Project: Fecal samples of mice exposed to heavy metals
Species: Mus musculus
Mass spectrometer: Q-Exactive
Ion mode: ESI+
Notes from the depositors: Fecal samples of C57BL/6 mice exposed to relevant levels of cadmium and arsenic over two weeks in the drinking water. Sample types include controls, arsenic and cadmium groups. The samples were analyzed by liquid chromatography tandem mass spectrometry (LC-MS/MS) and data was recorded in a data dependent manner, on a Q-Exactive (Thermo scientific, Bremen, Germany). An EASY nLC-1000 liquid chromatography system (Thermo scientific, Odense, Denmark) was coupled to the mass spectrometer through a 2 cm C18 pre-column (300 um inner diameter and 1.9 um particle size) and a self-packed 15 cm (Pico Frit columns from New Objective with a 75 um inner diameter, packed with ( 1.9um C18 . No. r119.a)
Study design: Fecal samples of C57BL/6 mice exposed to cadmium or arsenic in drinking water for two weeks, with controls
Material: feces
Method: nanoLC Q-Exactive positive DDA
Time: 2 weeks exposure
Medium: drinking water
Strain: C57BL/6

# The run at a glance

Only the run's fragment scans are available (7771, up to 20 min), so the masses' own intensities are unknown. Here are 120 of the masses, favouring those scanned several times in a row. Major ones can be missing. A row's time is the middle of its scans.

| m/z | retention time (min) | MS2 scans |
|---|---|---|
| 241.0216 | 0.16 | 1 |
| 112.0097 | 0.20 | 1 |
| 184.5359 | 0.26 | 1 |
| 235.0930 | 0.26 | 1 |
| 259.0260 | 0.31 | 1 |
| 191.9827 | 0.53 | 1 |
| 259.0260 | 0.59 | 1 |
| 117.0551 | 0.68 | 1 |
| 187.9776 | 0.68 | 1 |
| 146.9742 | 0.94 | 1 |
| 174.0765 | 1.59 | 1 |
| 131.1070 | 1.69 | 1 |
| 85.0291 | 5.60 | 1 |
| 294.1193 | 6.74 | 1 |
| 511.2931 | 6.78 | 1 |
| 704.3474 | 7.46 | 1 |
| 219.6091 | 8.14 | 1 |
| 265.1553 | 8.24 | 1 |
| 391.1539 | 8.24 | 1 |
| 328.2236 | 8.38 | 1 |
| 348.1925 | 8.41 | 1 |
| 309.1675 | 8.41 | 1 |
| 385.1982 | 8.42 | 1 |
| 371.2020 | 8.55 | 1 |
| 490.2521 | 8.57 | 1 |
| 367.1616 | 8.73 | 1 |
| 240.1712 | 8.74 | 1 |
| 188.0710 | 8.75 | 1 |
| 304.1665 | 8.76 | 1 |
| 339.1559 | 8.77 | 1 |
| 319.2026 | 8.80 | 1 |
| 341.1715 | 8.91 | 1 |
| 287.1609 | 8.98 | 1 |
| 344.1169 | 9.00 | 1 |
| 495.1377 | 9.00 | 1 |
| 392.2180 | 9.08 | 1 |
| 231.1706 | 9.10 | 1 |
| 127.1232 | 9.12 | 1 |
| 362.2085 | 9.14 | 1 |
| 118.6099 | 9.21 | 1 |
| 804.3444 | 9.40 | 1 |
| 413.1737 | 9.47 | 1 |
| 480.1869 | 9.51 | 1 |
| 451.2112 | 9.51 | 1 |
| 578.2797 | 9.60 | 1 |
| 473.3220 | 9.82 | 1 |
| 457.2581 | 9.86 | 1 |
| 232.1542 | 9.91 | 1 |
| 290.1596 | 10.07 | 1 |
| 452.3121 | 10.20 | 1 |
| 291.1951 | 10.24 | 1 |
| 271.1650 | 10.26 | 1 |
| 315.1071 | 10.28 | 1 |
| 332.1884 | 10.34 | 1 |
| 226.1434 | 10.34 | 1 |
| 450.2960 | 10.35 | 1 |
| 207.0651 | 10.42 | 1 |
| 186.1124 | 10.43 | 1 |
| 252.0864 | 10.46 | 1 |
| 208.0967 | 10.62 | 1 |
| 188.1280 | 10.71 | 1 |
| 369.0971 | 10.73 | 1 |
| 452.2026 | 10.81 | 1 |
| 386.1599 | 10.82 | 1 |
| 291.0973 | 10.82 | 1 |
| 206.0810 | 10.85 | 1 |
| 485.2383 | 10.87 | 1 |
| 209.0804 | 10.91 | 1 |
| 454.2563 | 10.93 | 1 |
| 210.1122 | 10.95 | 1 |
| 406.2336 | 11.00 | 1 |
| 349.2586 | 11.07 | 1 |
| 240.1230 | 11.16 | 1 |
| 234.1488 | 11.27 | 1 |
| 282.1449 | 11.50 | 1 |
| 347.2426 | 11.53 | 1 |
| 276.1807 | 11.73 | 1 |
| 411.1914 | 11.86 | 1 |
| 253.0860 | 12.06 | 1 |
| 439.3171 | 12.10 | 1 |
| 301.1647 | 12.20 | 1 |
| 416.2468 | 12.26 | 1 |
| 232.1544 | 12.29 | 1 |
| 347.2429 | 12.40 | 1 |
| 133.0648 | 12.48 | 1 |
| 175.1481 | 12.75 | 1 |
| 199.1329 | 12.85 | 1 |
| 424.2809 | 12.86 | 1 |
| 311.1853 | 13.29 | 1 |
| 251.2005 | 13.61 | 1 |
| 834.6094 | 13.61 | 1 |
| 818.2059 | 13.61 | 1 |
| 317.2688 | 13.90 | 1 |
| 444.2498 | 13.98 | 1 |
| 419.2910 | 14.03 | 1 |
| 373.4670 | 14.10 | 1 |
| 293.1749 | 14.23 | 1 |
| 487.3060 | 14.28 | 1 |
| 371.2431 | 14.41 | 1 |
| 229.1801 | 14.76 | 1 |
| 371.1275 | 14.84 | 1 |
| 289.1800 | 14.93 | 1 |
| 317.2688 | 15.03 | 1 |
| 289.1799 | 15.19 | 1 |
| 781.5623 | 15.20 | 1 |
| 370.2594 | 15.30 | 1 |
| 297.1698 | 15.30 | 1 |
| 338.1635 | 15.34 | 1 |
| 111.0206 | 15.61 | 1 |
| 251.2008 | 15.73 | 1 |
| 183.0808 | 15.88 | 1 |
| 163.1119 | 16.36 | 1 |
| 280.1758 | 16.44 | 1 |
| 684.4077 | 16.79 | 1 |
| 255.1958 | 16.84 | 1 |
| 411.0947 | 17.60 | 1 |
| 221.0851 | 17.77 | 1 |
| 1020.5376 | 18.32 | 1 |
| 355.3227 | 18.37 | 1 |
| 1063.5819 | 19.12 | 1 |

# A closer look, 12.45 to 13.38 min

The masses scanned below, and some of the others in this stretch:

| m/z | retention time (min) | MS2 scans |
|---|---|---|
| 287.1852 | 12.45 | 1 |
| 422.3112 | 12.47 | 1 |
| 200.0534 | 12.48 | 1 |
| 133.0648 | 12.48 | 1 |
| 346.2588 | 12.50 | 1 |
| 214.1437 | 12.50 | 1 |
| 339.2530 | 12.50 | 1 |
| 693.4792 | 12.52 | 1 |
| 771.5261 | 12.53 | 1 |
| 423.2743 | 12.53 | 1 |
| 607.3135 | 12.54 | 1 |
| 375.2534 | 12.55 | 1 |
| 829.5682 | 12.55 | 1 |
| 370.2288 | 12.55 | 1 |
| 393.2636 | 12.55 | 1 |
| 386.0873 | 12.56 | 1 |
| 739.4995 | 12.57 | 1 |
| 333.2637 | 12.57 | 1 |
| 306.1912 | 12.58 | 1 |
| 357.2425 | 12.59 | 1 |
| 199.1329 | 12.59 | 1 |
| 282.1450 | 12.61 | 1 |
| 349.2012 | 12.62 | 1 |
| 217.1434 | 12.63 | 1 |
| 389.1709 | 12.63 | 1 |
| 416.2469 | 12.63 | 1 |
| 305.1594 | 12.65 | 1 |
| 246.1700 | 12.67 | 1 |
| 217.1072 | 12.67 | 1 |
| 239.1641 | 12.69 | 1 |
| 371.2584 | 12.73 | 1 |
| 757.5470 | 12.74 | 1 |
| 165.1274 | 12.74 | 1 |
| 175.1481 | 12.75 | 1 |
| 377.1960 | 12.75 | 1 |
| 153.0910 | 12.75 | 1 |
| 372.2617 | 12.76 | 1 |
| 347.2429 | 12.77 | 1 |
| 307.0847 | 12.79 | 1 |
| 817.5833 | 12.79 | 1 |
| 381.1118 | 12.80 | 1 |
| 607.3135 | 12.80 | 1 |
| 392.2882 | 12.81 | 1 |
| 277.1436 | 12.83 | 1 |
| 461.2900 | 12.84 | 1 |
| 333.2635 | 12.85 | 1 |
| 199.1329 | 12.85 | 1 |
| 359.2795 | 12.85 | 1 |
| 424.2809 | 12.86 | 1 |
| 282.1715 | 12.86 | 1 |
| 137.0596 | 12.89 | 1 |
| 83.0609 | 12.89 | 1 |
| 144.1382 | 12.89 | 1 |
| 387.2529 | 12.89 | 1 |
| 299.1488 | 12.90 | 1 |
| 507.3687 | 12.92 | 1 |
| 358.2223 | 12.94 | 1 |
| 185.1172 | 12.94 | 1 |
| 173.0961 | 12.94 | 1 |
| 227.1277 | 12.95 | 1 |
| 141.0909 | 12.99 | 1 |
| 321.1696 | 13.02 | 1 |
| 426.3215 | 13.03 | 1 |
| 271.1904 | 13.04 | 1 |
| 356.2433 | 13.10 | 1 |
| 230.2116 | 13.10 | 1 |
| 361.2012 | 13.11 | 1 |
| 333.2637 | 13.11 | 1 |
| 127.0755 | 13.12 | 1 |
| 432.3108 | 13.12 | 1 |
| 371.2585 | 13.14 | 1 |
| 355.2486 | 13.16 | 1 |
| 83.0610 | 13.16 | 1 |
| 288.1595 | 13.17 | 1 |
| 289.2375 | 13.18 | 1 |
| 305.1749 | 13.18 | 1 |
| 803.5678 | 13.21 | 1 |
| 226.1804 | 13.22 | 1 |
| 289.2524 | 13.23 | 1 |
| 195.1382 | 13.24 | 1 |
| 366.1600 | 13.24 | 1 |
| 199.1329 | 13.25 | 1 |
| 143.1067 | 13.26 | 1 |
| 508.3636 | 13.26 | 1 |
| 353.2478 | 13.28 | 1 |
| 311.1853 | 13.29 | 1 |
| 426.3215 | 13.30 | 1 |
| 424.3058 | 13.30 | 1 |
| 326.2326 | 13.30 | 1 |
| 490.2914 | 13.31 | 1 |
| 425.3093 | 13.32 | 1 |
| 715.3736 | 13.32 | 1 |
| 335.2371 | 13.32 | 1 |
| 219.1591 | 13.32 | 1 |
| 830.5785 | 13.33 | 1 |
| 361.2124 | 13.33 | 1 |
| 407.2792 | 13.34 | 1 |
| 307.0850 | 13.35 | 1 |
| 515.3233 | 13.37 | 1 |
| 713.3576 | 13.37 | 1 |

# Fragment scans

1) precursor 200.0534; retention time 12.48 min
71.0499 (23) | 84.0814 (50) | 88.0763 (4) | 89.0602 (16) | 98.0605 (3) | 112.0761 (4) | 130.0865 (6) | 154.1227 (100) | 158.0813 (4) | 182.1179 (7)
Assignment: Low-mass fragments fit 89.0602 C4H9O2+, 71.0499 C4H7O+. Often a marker: 89.0602 (polyethylene glycol unit); isomers are possible.

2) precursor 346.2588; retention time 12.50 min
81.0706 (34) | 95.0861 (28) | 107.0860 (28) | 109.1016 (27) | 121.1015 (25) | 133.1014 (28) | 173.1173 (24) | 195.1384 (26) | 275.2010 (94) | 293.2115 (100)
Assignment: Tentatively the lipid FA 18:2;O3 (C18H32O5, [M+NH4]+).
Peak assignments:
m/z 293.2115 C18H29O3+ (loss of 2 H2O + NH3)
m/z 275.2010 C18H27O2+
m/z 173.1173 C9H17O3+
m/z 133.1014 C10H13+
m/z 121.1015 C9H13+
m/z 109.1016 C8H13+
m/z 107.0860 C8H11+
m/z 95.0861 C7H11+
m/z 81.0706 C6H9+

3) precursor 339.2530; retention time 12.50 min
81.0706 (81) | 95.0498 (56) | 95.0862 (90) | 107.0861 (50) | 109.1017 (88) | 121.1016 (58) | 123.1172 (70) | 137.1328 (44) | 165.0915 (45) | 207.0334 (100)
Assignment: C20H35O4+; most likely C20H34O4 as [M+H]+. No structure assigned.
Peak assignments:
m/z 165.0915 C10H13O2+
m/z 137.1328 C10H17+
m/z 123.1172 C9H15+
m/z 121.1016 C9H13+
m/z 109.1017 C8H13+
m/z 107.0861 C8H11+
m/z 95.0862 C7H11+
m/z 95.0498 C6H7O+
m/z 81.0706 C6H9+

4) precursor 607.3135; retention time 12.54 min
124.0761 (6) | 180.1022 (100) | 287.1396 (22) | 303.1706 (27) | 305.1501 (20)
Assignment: Best ion formula, uncertain: C33H43N4O7+. Likely class: Tetrapyrroles and derivatives.
Peak assignments:
m/z 305.1501 C16H21N2O4+
m/z 303.1706 C17H23N2O3+
m/z 287.1396 C16H19N2O3+
m/z 180.1022 C10H14NO2+
m/z 124.0761 C7H10NO+

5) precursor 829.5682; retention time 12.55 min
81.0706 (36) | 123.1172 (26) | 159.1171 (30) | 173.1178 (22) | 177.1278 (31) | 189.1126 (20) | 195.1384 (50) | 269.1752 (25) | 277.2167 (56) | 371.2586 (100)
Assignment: Low-mass fragments fit 159.1171 C12H15+, 123.1172 C9H15+, 81.0706 C6H9+.

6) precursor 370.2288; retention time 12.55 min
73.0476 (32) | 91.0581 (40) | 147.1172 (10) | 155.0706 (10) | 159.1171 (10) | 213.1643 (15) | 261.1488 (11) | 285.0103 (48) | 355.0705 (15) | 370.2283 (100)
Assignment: Low-mass fragments fit 159.1171 C12H15+, 147.1172 C11H15+.

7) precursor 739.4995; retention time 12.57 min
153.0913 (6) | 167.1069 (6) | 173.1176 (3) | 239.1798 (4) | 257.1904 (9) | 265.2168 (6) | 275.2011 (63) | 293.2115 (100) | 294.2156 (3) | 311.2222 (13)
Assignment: Ranked ion formulas (unconfirmed): C41H71O11+, score 0.59. If right, neutral C41H70O11, [M+H]+. Assuming C41H71O11+: assigned ions: 311.2222 C18H31O4+, 293.2115 C18H29O3+, 275.2011 C18H27O2+, 265.2168 C17H29O2+, 257.1904 C18H25O+, 239.1798 C18H23+, 167.1069 C10H15O2+, 153.0913 C9H13O2+.

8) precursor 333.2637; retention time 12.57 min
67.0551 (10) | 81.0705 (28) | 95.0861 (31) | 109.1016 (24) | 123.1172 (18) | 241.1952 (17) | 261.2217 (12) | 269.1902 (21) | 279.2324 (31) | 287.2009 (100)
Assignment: C18H37O5+; most likely C18H36O5 as [M+H]+. No structure assigned. Likely class: Fatty Acyls.
Peak assignments:
m/z 279.2324 C18H31O2+ (loss of 3 H2O)
m/z 261.2217 C18H29O+
m/z 123.1172 C9H15+
m/z 109.1016 C8H13+
m/z 95.0861 C7H11+
m/z 81.0705 C6H9+
m/z 67.0551 C5H7+

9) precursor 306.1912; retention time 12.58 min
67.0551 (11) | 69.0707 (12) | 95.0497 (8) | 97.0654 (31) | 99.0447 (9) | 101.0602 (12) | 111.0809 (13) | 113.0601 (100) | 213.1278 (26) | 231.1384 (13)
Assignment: Best ion formula, uncertain: C14H28NO6+.
Peak assignments:
m/z 113.0601 C6H9O2+
m/z 111.0809 C7H11O+
m/z 101.0602 C5H9O2+
m/z 99.0447 C5H7O2+
m/z 97.0654 C6H9O+
m/z 95.0497 C6H7O+
m/z 69.0707 C5H9+
m/z 67.0551 C5H7+

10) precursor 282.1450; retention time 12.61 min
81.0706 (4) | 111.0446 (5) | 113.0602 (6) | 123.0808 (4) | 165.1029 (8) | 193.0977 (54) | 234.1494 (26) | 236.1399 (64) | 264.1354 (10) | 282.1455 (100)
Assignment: C13H20N3O4+; most likely C13H19N3O4 as [M+H]+. No structure assigned. Likely class: Carboxylic acids and derivatives.
Peak assignments:
m/z 282.1455 C13H20N3O4+ precursor
m/z 264.1354 C13H18N3O3+ (loss of H2O)
m/z 236.1399 C12H18N3O2+ (loss of CH2O2)
m/z 193.0977 C10H13N2O2+ (loss of C3H7NO2)
m/z 165.1029 C9H13N2O+
m/z 123.0808 C8H11O+
m/z 113.0602 C6H9O2+
m/z 111.0446 C6H7O2+
m/z 81.0706 C6H9+

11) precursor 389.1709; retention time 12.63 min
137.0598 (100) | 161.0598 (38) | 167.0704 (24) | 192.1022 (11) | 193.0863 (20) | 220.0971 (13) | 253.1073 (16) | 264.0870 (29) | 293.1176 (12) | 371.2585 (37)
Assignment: Best ion formula, uncertain: C20H25N2O6+. A better scan would help confirm this.
Peak assignments:
m/z 293.1176 C19H17O3+
m/z 264.0870 C13H14NO5+
m/z 253.1073 C13H17O5+
m/z 220.0971 C12H14NO3+
m/z 193.0863 C11H13O3+
m/z 192.1022 C11H14NO2+
m/z 167.0704 C9H11O3+
m/z 161.0598 C10H9O2+
m/z 137.0598 C8H9O2+

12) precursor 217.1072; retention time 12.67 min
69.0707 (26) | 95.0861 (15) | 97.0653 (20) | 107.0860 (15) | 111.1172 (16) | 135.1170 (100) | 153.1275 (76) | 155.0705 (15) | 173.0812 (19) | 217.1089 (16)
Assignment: Best ion formula, uncertain: C10H17O5+.

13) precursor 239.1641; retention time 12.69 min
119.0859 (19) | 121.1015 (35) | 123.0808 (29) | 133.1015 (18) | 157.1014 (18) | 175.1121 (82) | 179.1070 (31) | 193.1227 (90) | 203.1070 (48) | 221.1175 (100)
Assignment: Ion formula C14H23O3+; adduct and structure open.
Peak assignments:
m/z 193.1227 C12H17O2+ (loss of C2H6O)
m/z 179.1070 C11H15O2+ (loss of C3H8O)
m/z 175.1121 C12H15O+
m/z 157.1014 C12H13+
m/z 133.1015 C10H13+
m/z 123.0808 C8H11O+
m/z 121.1015 C9H13+
m/z 119.0859 C9H11+

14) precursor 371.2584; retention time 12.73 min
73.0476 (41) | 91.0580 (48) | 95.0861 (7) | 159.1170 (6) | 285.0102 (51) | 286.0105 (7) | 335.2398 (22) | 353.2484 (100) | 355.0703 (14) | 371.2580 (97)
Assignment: Ion formula C24H35O3+; adduct and structure open. A better scan would help confirm this.

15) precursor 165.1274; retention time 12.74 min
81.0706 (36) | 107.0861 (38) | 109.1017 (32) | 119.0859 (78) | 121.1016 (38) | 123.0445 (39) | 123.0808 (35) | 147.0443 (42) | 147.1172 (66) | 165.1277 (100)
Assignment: Neutral losses: H2O to 147.1172, C3H6 to 123.0808, C2H6O to 119.0859. Low-mass fragments fit 147.1172 C11H15+, 121.1016 C9H13+, 119.0859 C9H11+, 109.1017 C8H13+, 107.0861 C8H11+, 81.0706 C6H9+.

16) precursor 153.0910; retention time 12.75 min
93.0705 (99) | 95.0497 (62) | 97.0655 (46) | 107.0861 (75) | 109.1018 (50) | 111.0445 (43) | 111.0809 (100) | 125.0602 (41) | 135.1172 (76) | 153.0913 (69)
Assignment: C9H13O2+; most likely C9H12O2 as [M+H]+. No structure assigned.
Peak assignments:
m/z 153.0913 C9H13O2+ precursor
m/z 125.0602 C7H9O2+ (loss of C2H4)
m/z 111.0809 C7H11O+ (loss of C2H2O)
m/z 111.0445 C6H7O2+ (loss of C3H6)
m/z 109.1018 C8H13+ (loss of CO2)
m/z 107.0861 C8H11+ (loss of CH2O2)
m/z 97.0655 C6H9O+ (loss of C3H4O)
m/z 95.0497 C6H7O+ (loss of C3H6O)
m/z 93.0705 C7H9+ (loss of C2H4O2)

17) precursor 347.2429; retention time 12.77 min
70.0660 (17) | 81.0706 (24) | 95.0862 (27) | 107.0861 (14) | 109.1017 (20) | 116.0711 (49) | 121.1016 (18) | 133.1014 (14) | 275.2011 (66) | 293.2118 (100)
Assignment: Neutral losses: 3 H2O to 293.2118. Low-mass fragments fit 133.1014 C10H13+, 121.1016 C9H13+, 116.0711 C5H10NO2+, 109.1017 C8H13+, 107.0861 C8H11+, 95.0862 C7H11+, 81.0706 C6H9+, 70.0660 C4H8N+. Often a marker: 70.0660 (proline immonium); isomers are possible.

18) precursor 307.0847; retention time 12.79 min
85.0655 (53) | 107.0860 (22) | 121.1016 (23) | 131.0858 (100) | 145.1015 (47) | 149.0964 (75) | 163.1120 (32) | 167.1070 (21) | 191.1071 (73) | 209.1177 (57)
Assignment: Best ion formula, uncertain: C12H19O7S+.
Possible structures for C12H18O7S [M+H]+ (probability):
Sulfo jasmonate, O=C(O)CC1CCC(=O)C1CC=CCCOS(=O)(=O)O, p=24%
CC(C=CCC1C(=O)CCC1CC(=O)O)OS(=O)(=O)O, p=6%
other, p=70%
Peak assignments:
m/z 209.1177 C12H17O3+ (loss of H2O4S)
m/z 167.1070 C10H15O2+
m/z 163.1120 C11H15O+
m/z 149.0964 C10H13O+
m/z 145.1015 C11H13+
m/z 131.0858 C10H11+
m/z 121.1016 C9H13+
m/z 107.0860 C8H11+
m/z 85.0655 C5H9O+

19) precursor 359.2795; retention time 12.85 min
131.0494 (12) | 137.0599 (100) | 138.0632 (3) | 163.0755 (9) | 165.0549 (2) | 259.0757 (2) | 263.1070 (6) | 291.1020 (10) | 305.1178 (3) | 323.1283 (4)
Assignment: Best ion formula, uncertain: C20H39O5+.
Peak assignments:
m/z 163.0755 C10H11O2+
m/z 137.0599 C8H9O2+
m/z 131.0494 C9H7O+

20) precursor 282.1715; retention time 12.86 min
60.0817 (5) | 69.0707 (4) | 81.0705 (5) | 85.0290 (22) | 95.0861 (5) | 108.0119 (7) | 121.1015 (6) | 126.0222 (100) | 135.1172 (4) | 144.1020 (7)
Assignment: Low-mass fragments fit 121.1015 C9H13+, 95.0861 C7H11+, 85.0290 C4H5O2+, 60.0817 C3H10N+. Often a marker: 85.0290 (the acylcarnitine marker); isomers are possible.

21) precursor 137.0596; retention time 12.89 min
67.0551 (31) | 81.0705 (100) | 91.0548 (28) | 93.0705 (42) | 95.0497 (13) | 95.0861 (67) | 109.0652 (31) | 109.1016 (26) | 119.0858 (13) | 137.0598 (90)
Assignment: C8H9O2+; most likely C8H8O2 as [M+H]+. No structure assigned.
Peak assignments:
m/z 137.0598 C8H9O2+ precursor
m/z 109.0652 C7H9O+ (loss of CO)
m/z 95.0497 C6H7O+ (loss of C2H2O)
m/z 93.0705 C7H9+ (loss of CO2)
m/z 91.0548 C7H7+ (loss of CH2O2)
m/z 81.0705 C6H9+ (loss of C2O2)
m/z 67.0551 C5H7+ (loss of C3H2O2)

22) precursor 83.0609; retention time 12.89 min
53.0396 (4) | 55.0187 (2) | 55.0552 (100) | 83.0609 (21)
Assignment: C4H7N2+; most likely C4H6N2 as [M+H]+. No structure assigned.

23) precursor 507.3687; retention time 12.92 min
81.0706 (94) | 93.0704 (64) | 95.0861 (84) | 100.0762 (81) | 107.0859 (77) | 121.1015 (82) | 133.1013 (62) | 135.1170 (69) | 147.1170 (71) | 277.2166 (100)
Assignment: C30H51O6+; most likely C30H50O6 as [M+H]+. No structure assigned.
Peak assignments:
m/z 277.2166 C18H29O2+
m/z 147.1170 C11H15+
m/z 135.1170 C10H15+
m/z 133.1013 C10H13+
m/z 121.1015 C9H13+
m/z 107.0859 C8H11+
m/z 95.0861 C7H11+
m/z 93.0704 C7H9+
m/z 81.0706 C6H9+

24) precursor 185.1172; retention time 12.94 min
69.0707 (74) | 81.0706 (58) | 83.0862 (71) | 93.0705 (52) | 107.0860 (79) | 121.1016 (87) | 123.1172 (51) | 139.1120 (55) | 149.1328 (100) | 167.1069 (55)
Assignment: C10H17O3+; most likely C10H16O3 as [M+H]+. No structure assigned.
Peak assignments:
m/z 167.1069 C10H15O2+ (loss of H2O)
m/z 139.1120 C9H15O+ (loss of CH2O2)
m/z 123.1172 C9H15+ (loss of CH2O3)
m/z 121.1016 C9H13+ (loss of CH2O2 + H2O)
m/z 107.0860 C8H11+ (loss of C2H6O3)
m/z 93.0705 C7H9+ (loss of C3H8O3)
m/z 83.0862 C6H11+
m/z 81.0706 C6H9+
m/z 69.0707 C5H9+

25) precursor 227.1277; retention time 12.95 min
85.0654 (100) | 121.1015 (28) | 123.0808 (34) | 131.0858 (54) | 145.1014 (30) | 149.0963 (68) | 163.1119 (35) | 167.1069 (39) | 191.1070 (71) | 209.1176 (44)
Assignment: Likely 12-hydroxyjasmonic acid, O=C(O)CC1CCC(=O)C1CC=CCCO or a close isomer (C12H18O4, [M+H]+). Likely class: Fatty Acyls.
Possible structures for C12H18O4 [M+H]+ (probability):
12-hydroxyjasmonic acid, O=C(O)CC1CCC(=O)C1CC=CCCO, p=43%
5-[2-(5-acetyloxolan-2-yl)ethyl]oxolan-2-one, CC(=O)C1CCC(CCC2CCC(=O)O2)O1, p=3%
other, p=54%
Peak assignments:
m/z 209.1176 C12H17O3+ (loss of H2O)
m/z 191.1070 C12H15O2+ (loss of 2 H2O)
m/z 167.1069 C10H15O2+ (loss of C2H4O2)
m/z 163.1119 C11H15O+ (loss of CH2O2 + H2O)
m/z 149.0963 C10H13O+ (loss of C2H6O3)
m/z 145.1014 C11H13+
m/z 131.0858 C10H11+
m/z 123.0808 C8H11O+
m/z 121.1015 C9H13+
m/z 85.0654 C5H9O+

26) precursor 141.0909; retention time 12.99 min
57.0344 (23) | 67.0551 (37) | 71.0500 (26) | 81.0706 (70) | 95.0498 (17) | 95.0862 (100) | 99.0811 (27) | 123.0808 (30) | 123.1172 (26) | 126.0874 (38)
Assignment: Neutral losses: H2O to 123.0808, C2H2O to 99.0811, CH2O2 to 95.0862, C2H4O2 to 81.0706. Low-mass fragments fit 99.0811 C6H11O+, 95.0862 C7H11+, 95.0498 C6H7O+, 81.0706 C6H9+, 71.0500 C4H7O+, 67.0551 C5H7+, 57.0344 C3H5O+.

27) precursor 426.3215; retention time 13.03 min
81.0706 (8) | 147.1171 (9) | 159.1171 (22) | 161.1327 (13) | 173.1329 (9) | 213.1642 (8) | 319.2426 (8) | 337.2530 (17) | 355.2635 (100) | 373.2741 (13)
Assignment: [M+NH4]+ of C24H40O5, probably Muricholic acid, CC(CCC(=O)O)C1CCC2C3C(O)C(O)C4CC(O)CCC4(C)C3CCC12C. Likely class: Steroids and steroid derivatives.
Possible structures for C24H40O5 [M+NH4]+ (probability):
Muricholic acid, CC(CCC(=O)O)C1CCC2C3C(O)C(O)C4CC(O)CCC4(C)C3CCC12C, p=73%
CC(CCC(=O)O)C1CCC2C3C(O)CC4CC(O)CCC4(C)C3C(O)CC12C, p=5%
other, p=22%
Peak assignments:
m/z 373.2741 C24H37O3+ (loss of 2 H2O + NH3)
m/z 355.2635 C24H35O2+
m/z 337.2530 C24H33O+
m/z 213.1642 C16H21+
m/z 173.1329 C13H17+
m/z 161.1327 C12H17+
m/z 159.1171 C12H15+
m/z 147.1171 C11H15+
m/z 81.0706 C6H9+

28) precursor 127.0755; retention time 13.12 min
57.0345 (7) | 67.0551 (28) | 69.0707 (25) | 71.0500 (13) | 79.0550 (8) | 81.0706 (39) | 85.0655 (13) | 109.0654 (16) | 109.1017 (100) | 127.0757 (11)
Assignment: C7H11O2+; most likely C7H10O2 as [M+H]+. No structure assigned.
Peak assignments:
m/z 127.0757 C7H11O2+ precursor
m/z 109.0654 C7H9O+ (loss of H2O)
m/z 85.0655 C5H9O+ (loss of C2H2O)
m/z 81.0706 C6H9+ (loss of CH2O2)
m/z 79.0550 C6H7+ (loss of CH4O2)
m/z 71.0500 C4H7O+ (loss of C3H4O)
m/z 69.0707 C5H9+ (loss of C2H2O2)
m/z 67.0551 C5H7+ (loss of C2H4O2)
m/z 57.0345 C3H5O+ (loss of C4H6O)

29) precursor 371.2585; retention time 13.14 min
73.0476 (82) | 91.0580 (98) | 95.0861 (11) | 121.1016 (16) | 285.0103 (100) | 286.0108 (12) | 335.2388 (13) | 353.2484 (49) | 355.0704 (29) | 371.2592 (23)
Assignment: C24H35O3+; most likely C24H38O5 as [M+H-2H2O]+. No structure assigned. Much of the strong signal is not assigned to this ion.

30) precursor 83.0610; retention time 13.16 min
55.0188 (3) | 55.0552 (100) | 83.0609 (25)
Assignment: C4H7N2+; most likely C4H6N2 as [M+H]+. No structure assigned.

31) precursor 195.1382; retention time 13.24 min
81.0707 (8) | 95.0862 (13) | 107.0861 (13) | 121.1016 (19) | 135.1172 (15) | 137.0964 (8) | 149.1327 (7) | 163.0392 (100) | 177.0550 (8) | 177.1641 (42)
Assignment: Ion formula C12H19O2+; adduct and structure open. Much of the strong signal is not assigned to this ion.

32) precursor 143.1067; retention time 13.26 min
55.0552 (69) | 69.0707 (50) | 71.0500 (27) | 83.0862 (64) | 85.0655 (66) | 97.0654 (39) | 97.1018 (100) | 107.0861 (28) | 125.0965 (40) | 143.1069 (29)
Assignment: C8H15O2+; most likely C8H14O2 as [M+H]+. No structure assigned.
Peak assignments:
m/z 143.1069 C8H15O2+ precursor
m/z 125.0965 C8H13O+ (loss of H2O)
m/z 107.0861 C8H11+ (loss of 2 H2O)
m/z 97.1018 C7H13+ (loss of CH2O2)
m/z 97.0654 C6H9O+ (loss of C2H6O)
m/z 85.0655 C5H9O+ (loss of C3H6O)
m/z 83.0862 C6H11+ (loss of C2H4O2)
m/z 71.0500 C4H7O+ (loss of C4H8O)
m/z 69.0707 C5H9+ (loss of C3H6O2)
m/z 55.0552 C4H7+ (loss of C4H8O2)

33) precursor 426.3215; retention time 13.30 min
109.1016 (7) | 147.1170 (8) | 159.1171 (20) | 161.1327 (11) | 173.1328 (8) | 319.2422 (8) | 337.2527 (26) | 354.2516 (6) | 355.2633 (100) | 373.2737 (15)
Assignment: [M+NH4]+ of C24H40O5, probably Muricholic acid, CC(CCC(=O)O)C1CCC2C3C(O)C(O)C4CC(O)CCC4(C)C3CCC12C. Likely class: Steroids and steroid derivatives.
Possible structures for C24H40O5 [M+NH4]+ (probability):
Muricholic acid, CC(CCC(=O)O)C1CCC2C3C(O)C(O)C4CC(O)CCC4(C)C3CCC12C, p=72%
CC(CCC(=O)O)C1CCC2C3C(O)CC4CC(O)CCC4(C)C3C(O)CC12C, p=5%
other, p=23%
Peak assignments:
m/z 373.2737 C24H37O3+ (loss of 2 H2O + NH3)
m/z 355.2633 C24H35O2+
m/z 337.2527 C24H33O+
m/z 173.1328 C13H17+
m/z 161.1327 C12H17+
m/z 159.1171 C12H15+
m/z 147.1170 C11H15+
m/z 109.1016 C8H13+

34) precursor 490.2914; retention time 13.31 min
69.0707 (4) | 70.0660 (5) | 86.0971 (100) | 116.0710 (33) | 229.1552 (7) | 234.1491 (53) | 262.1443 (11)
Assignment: Best ion formula, uncertain: C26H40N3O6+. Likely class: Carboxylic acids and derivatives.
Peak assignments:
m/z 262.1443 C15H20NO3+
m/z 234.1491 C14H20NO2+
m/z 229.1552 C11H21N2O3+
m/z 116.0710 C5H10NO2+
m/z 86.0971 C5H12N+
m/z 70.0660 C4H8N+

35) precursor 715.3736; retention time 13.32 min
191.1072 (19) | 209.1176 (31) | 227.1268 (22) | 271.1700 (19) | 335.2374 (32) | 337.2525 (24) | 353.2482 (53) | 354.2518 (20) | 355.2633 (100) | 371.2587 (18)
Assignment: No confident match or formula.

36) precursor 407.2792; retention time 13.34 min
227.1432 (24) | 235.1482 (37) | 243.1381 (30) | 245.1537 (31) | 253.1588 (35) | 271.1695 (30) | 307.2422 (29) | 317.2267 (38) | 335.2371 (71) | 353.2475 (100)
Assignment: Likely 7-Ketodeoxycholic acid, CC(CCC(=O)O)C1CCC2C3C(=O)CC4CC(O)CCC4(C)C3CC(O)C12C or a close isomer (C24H38O5, [M+H]+). Likely class: Steroids and steroid derivatives.
Possible structures for C24H38O5 [M+H]+ (probability):
7-Ketodeoxycholic acid, CC(CCC(=O)O)C1CCC2C3C(=O)CC4CC(O)CCC4(C)C3CC(O)C12C, p=34%
CC(CCC(=O)O)C1CC(=O)C2C3CCC4CC(O)CCC4(C)C3CC(O)C12C, p=9%
CC(CCC(=O)O)C1CCC2C3C(=O)CC4CC(O)CCC4(C)C3C(O)CC12C, p=4%
other, p=53%
Peak assignments:
m/z 353.2475 C24H33O2+ (loss of 3 H2O)
m/z 335.2371 C24H31O+
m/z 317.2267 C24H29+
m/z 307.2422 C23H31+
m/z 245.1537 C16H21O2+

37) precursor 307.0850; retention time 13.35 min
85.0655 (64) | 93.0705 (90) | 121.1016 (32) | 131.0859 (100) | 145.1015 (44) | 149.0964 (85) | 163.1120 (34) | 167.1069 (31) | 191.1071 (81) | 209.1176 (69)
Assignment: Best ion formula, uncertain: C12H19O7S+.
Possible structures for C12H18O7S [M+H]+ (probability):
Sulfo jasmonate, O=C(O)CC1CCC(=O)C1CC=CCCOS(=O)(=O)O, p=24%
CC(C=CCC1C(=O)CCC1CC(=O)O)OS(=O)(=O)O, p=6%
other, p=70%
Peak assignments:
m/z 209.1176 C12H17O3+ (loss of H2O4S)
m/z 167.1069 C10H15O2+
m/z 163.1120 C11H15O+
m/z 149.0964 C10H13O+
m/z 145.1015 C11H13+
m/z 131.0859 C10H11+
m/z 121.1016 C9H13+
m/z 93.0705 C7H9+
m/z 85.0655 C5H9O+

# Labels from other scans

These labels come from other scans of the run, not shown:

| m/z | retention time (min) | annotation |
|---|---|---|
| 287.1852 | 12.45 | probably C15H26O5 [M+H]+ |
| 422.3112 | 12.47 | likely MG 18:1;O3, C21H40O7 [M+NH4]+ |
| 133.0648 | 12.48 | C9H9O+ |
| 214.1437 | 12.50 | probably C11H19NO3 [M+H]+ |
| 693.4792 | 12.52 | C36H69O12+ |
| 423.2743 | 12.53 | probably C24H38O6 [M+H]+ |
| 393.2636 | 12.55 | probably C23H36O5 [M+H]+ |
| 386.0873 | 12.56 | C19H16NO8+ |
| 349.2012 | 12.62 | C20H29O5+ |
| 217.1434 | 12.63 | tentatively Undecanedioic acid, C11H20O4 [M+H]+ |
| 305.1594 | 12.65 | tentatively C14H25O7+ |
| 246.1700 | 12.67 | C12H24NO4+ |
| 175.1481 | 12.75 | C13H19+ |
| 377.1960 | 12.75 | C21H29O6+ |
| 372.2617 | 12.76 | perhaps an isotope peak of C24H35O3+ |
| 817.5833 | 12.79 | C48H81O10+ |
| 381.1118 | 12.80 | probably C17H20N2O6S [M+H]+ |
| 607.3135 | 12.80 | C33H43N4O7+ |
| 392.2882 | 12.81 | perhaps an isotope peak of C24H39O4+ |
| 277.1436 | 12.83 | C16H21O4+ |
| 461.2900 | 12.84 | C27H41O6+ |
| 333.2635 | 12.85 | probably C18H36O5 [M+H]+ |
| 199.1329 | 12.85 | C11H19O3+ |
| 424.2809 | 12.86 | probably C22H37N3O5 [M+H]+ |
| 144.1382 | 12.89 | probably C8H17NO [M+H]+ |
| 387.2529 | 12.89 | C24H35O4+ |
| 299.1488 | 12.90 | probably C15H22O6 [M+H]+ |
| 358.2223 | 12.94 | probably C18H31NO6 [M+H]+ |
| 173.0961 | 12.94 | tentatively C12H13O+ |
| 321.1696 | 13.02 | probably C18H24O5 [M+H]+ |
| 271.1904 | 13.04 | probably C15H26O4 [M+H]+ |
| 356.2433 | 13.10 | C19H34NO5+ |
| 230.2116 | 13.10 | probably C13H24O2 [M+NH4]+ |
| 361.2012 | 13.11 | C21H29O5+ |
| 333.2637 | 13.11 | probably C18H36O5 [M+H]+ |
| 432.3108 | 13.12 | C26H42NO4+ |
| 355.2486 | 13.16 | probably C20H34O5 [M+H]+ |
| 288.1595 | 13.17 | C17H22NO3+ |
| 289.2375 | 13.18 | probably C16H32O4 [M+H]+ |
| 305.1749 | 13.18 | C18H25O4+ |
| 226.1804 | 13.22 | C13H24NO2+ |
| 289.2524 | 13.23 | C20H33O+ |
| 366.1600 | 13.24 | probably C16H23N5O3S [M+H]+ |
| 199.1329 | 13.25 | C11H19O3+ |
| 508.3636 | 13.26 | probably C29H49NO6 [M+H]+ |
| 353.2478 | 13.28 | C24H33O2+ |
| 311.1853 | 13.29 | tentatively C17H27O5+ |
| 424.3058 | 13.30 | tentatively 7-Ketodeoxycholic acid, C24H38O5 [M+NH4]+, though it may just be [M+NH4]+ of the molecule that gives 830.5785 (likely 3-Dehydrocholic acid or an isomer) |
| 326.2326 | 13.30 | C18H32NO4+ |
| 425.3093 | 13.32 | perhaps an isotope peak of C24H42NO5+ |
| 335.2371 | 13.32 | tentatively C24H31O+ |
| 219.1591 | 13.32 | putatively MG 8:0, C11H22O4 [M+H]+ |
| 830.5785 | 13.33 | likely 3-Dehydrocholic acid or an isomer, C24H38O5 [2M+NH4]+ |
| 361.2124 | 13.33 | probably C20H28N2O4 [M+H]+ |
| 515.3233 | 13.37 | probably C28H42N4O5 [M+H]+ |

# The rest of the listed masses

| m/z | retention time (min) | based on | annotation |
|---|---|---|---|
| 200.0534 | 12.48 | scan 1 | unassigned |
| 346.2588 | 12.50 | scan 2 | tentatively FA 18:2;O3, C18H32O5 [M+NH4]+ |
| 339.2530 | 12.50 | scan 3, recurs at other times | probably C20H34O4 [M+H]+ (perhaps background, or a peak's tail) |
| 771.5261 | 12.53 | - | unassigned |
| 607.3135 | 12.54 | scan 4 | tentatively C33H43N4O7+ |
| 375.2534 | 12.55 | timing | probably [M+H-H2O]+ of the molecule that gives 393.2636 (C23H36O5) |
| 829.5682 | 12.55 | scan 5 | unassigned |
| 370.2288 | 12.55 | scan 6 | unassigned |
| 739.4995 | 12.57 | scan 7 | unassigned |
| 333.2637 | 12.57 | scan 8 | probably C18H36O5 [M+H]+ |
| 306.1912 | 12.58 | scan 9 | tentatively C14H28NO6+ |
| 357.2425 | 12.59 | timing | probably [M+H-2H2O]+ of the molecule that gives 393.2636 (C23H36O5) |
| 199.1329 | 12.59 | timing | probably [M+H-H2O]+ of the molecule that gives 217.1434 (tentatively Undecanedioic acid) |
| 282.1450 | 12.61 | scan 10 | probably C13H19N3O4 [M+H]+ |
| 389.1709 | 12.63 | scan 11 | tentatively C20H25N2O6+ |
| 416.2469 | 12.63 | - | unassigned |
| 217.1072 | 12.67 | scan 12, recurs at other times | tentatively C10H17O5+ (perhaps background, or a peak's tail) |
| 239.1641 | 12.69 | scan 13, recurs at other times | C14H23O3+ (perhaps background, or a peak's tail) |
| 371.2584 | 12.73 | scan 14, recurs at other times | probably C24H35O3+ (perhaps background, or a peak's tail) |
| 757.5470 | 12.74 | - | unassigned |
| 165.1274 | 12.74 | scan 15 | unassigned |
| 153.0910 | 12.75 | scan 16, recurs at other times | probably C9H12O2 [M+H]+ (perhaps background, or a peak's tail) |
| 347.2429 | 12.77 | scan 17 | unassigned |
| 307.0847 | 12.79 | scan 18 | tentatively C12H19O7S+ |
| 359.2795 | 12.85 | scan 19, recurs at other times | tentatively C20H39O5+ (perhaps background, or a peak's tail) |
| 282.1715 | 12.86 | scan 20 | unassigned |
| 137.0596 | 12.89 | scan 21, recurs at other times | probably C8H8O2 [M+H]+ (perhaps background, or a peak's tail) |
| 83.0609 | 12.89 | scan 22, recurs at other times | probably C4H6N2 [M+H]+ (perhaps background, or a peak's tail) |
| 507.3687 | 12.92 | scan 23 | probably C30H50O6 [M+H]+ |
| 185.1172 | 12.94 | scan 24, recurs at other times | probably C10H16O3 [M+H]+ (perhaps background, or a peak's tail) |
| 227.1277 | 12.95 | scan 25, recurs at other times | likely 12-hydroxyjasmonic acid or an isomer, C12H18O4 [M+H]+ (perhaps background, or a peak's tail) |
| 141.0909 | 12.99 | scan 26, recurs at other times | unassigned (perhaps background, or a peak's tail) |
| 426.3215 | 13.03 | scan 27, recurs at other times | likely Muricholic acid, C24H40O5 [M+NH4]+ (perhaps background, or a peak's tail) |
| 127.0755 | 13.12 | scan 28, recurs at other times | probably C7H10O2 [M+H]+ (perhaps background, or a peak's tail) |
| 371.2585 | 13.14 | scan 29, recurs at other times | probably C24H38O5 [M+H-2H2O]+ (the spectrum may be mixed) (perhaps background, or a peak's tail) |
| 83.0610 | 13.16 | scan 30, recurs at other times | probably C4H6N2 [M+H]+ (perhaps background, or a peak's tail) |
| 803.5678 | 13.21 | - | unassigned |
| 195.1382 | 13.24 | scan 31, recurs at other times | probably C12H19O2+ (the spectrum may be mixed) (perhaps background, or a peak's tail) |
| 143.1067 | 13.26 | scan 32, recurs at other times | probably C8H14O2 [M+H]+ (perhaps background, or a peak's tail) |
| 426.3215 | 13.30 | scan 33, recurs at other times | likely Muricholic acid, C24H40O5 [M+NH4]+ (perhaps background, or a peak's tail) |
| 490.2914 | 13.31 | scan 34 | tentatively C26H40N3O6+ |
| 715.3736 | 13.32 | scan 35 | unassigned |
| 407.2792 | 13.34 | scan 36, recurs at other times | likely 7-Ketodeoxycholic acid or an isomer, C24H38O5 [M+H]+ (perhaps background, or a peak's tail) |
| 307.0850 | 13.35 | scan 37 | tentatively C12H19O7S+ |
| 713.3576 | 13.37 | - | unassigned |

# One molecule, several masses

- At 12.55 min, 3 masses probably come from one molecule, C23H36O5: 393.2636 [M+H]+, 375.2534 [M+H-H2O]+ and 357.2425 [M+H-2H2O]+.
- At 12.63 min, 2 masses probably come from one molecule, tentatively Undecanedioic acid (C11H20O4): 217.1434 [M+H]+ and 199.1329 [M+H-H2O]+.